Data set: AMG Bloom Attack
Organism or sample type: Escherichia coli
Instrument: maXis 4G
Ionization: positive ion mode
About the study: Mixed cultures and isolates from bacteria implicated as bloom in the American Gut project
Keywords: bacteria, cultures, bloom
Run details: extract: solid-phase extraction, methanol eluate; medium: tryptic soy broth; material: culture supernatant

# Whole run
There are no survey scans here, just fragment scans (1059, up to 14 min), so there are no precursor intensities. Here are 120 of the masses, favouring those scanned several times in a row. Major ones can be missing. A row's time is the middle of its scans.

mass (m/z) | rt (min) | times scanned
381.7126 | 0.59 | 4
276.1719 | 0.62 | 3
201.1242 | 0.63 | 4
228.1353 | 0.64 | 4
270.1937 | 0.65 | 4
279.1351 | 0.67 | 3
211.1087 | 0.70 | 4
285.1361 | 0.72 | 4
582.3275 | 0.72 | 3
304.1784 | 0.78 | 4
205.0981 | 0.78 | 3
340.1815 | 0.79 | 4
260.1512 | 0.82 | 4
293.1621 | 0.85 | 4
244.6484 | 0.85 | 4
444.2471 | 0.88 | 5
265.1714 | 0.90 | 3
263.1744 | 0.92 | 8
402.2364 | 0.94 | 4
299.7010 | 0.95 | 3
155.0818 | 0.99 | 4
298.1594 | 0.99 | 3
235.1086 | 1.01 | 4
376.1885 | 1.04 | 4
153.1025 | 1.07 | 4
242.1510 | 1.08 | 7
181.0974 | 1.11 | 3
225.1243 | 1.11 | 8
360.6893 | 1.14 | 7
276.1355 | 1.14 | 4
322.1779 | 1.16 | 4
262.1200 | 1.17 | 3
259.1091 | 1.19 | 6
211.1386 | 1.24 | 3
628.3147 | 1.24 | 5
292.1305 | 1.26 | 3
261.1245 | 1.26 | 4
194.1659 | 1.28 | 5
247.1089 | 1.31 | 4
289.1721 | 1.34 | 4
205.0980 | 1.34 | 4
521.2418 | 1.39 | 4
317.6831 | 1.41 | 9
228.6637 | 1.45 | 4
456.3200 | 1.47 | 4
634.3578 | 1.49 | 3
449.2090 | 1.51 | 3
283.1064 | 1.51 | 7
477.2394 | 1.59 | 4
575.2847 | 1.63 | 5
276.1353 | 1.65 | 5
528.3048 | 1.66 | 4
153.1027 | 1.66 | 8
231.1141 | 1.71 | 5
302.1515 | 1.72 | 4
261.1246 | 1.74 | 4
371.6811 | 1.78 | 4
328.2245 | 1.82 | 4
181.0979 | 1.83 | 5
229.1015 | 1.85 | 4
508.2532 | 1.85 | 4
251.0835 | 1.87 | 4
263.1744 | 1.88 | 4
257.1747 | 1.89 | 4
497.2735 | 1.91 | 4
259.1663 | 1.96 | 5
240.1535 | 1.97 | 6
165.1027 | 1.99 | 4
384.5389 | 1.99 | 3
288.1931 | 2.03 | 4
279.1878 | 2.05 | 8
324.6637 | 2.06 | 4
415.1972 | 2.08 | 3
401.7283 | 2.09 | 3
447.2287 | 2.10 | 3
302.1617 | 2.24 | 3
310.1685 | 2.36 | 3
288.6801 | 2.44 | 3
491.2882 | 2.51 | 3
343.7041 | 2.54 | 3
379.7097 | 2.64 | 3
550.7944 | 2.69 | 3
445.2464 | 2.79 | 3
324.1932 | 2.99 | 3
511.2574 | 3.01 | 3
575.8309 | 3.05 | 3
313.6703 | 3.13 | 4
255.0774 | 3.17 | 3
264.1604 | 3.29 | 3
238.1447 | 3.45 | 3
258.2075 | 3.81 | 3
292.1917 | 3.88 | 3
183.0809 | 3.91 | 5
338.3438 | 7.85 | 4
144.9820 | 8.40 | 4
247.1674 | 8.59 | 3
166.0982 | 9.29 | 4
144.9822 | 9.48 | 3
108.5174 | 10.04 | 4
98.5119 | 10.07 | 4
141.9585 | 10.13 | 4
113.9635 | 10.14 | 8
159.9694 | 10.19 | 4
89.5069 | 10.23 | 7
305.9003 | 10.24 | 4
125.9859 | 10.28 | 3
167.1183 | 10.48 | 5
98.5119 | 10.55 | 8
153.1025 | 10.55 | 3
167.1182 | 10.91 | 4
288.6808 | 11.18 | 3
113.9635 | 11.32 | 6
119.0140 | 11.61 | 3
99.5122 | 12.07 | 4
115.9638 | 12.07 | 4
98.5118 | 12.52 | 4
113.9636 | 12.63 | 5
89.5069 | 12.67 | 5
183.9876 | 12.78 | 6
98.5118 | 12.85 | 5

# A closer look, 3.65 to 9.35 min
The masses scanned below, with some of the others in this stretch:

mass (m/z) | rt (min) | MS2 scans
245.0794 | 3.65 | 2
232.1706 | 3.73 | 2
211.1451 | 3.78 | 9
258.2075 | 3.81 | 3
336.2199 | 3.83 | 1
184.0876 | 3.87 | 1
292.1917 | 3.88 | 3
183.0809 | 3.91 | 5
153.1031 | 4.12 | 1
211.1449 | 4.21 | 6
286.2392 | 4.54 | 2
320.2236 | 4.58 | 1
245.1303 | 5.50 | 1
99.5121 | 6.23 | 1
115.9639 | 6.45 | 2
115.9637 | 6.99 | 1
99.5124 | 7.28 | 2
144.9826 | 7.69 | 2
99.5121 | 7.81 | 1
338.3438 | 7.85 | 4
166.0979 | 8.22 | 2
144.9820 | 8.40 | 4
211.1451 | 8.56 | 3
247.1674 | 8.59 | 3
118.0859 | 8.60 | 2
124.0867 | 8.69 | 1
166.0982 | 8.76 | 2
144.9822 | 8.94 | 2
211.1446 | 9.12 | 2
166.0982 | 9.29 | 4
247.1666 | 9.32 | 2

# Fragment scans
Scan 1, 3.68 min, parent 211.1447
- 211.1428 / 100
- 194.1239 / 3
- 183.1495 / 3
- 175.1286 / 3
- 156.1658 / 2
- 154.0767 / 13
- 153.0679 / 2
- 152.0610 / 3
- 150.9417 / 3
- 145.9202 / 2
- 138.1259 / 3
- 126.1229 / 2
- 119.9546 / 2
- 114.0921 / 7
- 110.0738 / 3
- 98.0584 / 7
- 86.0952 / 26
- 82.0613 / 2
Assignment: Tentatively Cyclo(proline-leucine), CC(C)CC1NC(=O)C2CCCN2C1=O or a related isomer (C11H18N2O2, [M+H]+). Estimated probability 0.57.
Peaks:
- 86.0952: C5H12N+
- 98.0584: C5H8NO+
- 114.0921: C6H12NO+ (loss of C5H7NO)
- 138.1259: C9H16N+ (loss of C2H3NO2)
- 183.1495: C10H19N2O+ (loss of CO)
- 211.1428: C11H19N2O2+ (precursor)

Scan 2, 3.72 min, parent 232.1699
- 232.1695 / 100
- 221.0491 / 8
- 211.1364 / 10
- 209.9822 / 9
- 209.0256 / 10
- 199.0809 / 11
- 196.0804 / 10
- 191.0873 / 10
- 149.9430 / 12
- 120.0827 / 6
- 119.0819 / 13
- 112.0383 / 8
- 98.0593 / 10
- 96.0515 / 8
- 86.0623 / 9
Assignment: Ion formula probably C15H22NO+. This scan alone may not settle the call.

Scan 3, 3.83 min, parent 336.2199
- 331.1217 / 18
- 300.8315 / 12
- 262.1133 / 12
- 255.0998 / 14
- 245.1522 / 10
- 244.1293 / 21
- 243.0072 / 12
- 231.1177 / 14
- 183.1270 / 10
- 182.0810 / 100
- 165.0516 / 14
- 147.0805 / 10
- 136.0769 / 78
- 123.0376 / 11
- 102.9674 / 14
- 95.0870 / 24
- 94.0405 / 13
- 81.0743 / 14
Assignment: Tentatively C10:0 N-Acyl Tyrosine, CCCCCCCCCC(=O)NC(Cc1ccc(O)cc1)C(=O)O or a related isomer (C19H29NO4, [M+H]+). Estimated probability 0.58.
Peaks:
- 136.0769: C8H10NO+
- 147.0805: C10H11O+
- 182.0810: C9H12NO3+
- 245.1522: C16H21O2+ (loss of C3H9NO2)
Ranked candidates for C19H29NO4 [M+H]+:
- 0.18 C10:0 N-Acyl Tyrosine, CCCCCCCCCC(=O)NC(Cc1ccc(O)cc1)C(=O)O
- 0.82 not listed

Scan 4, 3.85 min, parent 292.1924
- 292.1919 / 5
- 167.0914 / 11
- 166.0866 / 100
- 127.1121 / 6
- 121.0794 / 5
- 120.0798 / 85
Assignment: Tentatively Phe-C8:0, CCCCCCCC(=O)NC(Cc1ccccc1)C(=O)O (C17H25NO3, [M+H]+). Estimated probability 0.53. Class: Carboxylic acids and derivatives.
Peaks:
- 120.0798: C8H10N+
- 127.1121: C8H15O+
- 166.0866: C9H12NO2+
- 292.1919: C17H26NO3+ (precursor)
Ranked candidates for C17H25NO3 [M+H]+:
- 0.53 Phe-C8:0, CCCCCCCC(=O)NC(Cc1ccccc1)C(=O)O
- 0.47 not listed

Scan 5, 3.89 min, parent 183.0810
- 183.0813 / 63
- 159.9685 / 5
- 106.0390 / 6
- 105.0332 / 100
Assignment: Tentatively Benzophenone, O=C(c1ccccc1)c1ccccc1 (C13H10O, [M+H]+). This scan alone may not settle the call. Estimated probability 0.53.
Peaks:
- 105.0332: C7H5O+ (loss of C6H6)
- 183.0813: C13H11O+ (precursor)
Ranked candidates for C13H10O [M+H]+:
- 0.53 Benzophenone, O=C(c1ccccc1)c1ccccc1
- 0.47 not listed

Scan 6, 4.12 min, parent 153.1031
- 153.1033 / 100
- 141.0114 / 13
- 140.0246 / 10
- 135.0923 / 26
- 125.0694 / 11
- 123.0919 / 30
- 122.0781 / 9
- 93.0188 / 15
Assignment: Likely formula C8H12N2O ([M+H]+, ion C8H13N2O+). Estimated probability 0.73.
Peaks:
- 123.0919: C7H11N2+ (loss of CH2O)
- 125.0694: C6H9N2O+ (loss of C2H4)
- 135.0923: C8H11N2+ (loss of H2O)
- 153.1033: C8H13N2O+ (precursor)

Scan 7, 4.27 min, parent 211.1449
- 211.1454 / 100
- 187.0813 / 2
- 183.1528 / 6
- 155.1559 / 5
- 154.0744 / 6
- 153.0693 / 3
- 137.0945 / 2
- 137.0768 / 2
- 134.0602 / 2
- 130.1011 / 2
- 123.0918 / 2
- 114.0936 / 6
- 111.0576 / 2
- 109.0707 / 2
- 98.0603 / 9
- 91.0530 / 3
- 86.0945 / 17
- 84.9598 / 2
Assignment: Tentatively Cyclo(proline-leucine), CC(C)CC1NC(=O)C2CCCN2C1=O or a related isomer (C11H18N2O2, [M+H]+). Estimated probability 0.58. Class: Carboxylic acids and derivatives.
Peaks:
- 86.0945: C5H12N+
- 91.0530: C7H7+
- 98.0603: C5H8NO+
- 123.0918: C7H11N2+ (loss of C4H8O2)
- 134.0602: C8H8NO+
- 137.0945: C9H13O+ (loss of C2H6N2O)
- 211.1454: C11H19N2O2+ (precursor)

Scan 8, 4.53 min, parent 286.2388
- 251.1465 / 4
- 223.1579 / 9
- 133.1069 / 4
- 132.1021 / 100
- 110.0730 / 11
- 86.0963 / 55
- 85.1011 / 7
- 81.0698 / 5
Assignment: Tentatively 2-(decanoylamino)hexanoic acid, CCCCCCCCCC(=O)NC(CCCC)C(=O)O or a related isomer (C16H31NO3, [M+H]+). Estimated probability 0.51.
Peaks:
- 81.0698: C6H9+
- 85.1011: C6H13+
- 86.0963: C5H12N+
- 132.1021: C6H14NO2+

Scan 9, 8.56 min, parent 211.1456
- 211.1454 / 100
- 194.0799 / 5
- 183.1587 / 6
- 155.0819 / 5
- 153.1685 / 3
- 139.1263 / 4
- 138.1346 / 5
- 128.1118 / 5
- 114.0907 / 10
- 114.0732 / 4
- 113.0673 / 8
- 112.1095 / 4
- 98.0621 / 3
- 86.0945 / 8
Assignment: The ion is C11H19N2O2+. This scan alone may not settle the call.

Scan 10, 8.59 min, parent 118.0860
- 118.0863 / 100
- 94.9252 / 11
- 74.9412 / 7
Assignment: The ion is C5H12NO2+. This scan alone may not settle the call.

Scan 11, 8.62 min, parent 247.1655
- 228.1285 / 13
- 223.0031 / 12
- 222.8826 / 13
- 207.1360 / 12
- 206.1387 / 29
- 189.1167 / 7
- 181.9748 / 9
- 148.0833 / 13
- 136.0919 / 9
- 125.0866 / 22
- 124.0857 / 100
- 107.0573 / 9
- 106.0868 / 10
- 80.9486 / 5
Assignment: Ion formula probably C12H19N6+. This scan alone may not settle the call. Estimated probability 0.86.
Peaks:
- 124.0857: C6H10N3+
- 206.1387: C10H16N5+ (loss of C2H3N)
- 207.1360: C9H15N6+ (loss of C3H4)

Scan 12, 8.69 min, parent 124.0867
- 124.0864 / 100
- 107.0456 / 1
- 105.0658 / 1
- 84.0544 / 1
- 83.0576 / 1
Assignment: The ion is C6H10N3+.

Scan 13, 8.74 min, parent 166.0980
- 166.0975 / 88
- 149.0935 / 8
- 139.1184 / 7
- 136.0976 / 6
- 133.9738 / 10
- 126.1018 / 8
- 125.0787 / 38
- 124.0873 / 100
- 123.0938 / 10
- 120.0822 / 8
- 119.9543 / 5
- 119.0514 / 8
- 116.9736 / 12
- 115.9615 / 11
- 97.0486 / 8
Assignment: Likely formula C8H11N3O ([M+H]+, ion C8H12N3O+). This scan alone may not settle the call. Estimated probability 0.83.
Peaks:
- 124.0873: C6H10N3+ (loss of C2H2O)
- 166.0975: C8H12N3O+ (precursor)
Ranked candidates for C8H11N3O [M+H]+:
- 0.08 N-(2,5-dimethylpyrimidin-4-yl)acetamide, CC(=O)Nc1nc(C)ncc1C (in silico)
- 0.04 CC(=O)Nc1cnc(C)nc1C (in silico)
- 0.03 CC(=O)Nc1nc(C)cnc1C (in silico)
- 0.85 not listed

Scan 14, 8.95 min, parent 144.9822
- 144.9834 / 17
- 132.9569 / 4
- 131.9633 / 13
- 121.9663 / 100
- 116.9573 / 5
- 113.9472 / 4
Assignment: Reads as inorganic or metal-containing ion. This scan alone may not settle the call. Estimated probability 0.78.

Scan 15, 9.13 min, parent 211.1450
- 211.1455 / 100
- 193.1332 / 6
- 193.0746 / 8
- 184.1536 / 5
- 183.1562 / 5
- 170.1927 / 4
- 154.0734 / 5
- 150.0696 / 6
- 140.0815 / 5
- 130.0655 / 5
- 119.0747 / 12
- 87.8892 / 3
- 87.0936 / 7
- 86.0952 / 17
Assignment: The ion is C11H19N2O2+. This scan alone may not settle the call.

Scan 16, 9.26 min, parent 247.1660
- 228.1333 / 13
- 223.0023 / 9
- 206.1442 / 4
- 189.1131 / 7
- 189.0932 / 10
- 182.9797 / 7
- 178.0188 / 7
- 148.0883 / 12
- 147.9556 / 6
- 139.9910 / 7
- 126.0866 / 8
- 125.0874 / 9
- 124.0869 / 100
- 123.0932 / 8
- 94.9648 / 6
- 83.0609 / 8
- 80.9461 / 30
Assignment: Ion formula probably C11H23N2O4+. Estimated probability 0.63.
Peaks:
- 83.0609: C4H7N2+
- 189.1131: C9H17O4+ (loss of C2H6N2)

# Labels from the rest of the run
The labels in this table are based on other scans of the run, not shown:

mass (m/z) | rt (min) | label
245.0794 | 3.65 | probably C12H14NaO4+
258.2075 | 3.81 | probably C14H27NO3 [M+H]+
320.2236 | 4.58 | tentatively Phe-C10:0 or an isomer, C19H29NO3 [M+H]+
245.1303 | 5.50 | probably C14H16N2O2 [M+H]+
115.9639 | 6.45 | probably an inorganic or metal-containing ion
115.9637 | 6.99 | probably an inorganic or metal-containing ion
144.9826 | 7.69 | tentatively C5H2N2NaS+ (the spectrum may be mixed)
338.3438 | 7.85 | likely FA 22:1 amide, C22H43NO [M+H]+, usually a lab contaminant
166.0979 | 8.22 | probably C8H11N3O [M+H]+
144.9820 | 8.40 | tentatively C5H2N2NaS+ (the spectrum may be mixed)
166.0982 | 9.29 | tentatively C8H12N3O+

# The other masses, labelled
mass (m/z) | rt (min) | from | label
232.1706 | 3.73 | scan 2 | tentatively C15H22NO+
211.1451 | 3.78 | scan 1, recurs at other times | tentatively Cyclo(proline-leucine) or an isomer, C11H18N2O2 [M+H]+ (perhaps background, or a peak's tail)
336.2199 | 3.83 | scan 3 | tentatively C10:0 N-Acyl Tyrosine or an isomer, C19H29NO4 [M+H]+
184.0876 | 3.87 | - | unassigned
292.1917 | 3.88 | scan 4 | tentatively Phe-C8:0, C17H25NO3 [M+H]+
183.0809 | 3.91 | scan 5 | tentatively Benzophenone, C13H10O [M+H]+, usually a lab contaminant
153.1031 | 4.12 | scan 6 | probably C8H12N2O [M+H]+
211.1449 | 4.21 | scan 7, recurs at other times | tentatively Cyclo(proline-leucine) or an isomer, C11H18N2O2 [M+H]+ (perhaps background, or a peak's tail)
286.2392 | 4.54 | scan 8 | tentatively 2-(decanoylamino)hexanoic acid or an isomer, C16H31NO3 [M+H]+
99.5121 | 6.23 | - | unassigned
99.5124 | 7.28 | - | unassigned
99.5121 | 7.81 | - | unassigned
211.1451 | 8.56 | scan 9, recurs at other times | probably C11H19N2O2+ (perhaps background, or a peak's tail)
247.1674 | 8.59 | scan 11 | tentatively C12H19N6+
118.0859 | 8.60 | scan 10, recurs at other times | probably C5H12NO2+ (perhaps background, or a peak's tail)
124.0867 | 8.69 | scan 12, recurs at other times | probably C6H10N3+ (perhaps background, or a peak's tail)
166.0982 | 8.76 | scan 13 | probably C8H11N3O [M+H]+
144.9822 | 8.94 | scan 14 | probably an inorganic or metal-containing ion
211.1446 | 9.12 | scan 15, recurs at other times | probably C11H19N2O2+ (perhaps background, or a peak's tail)
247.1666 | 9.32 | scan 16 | tentatively C11H23N2O4+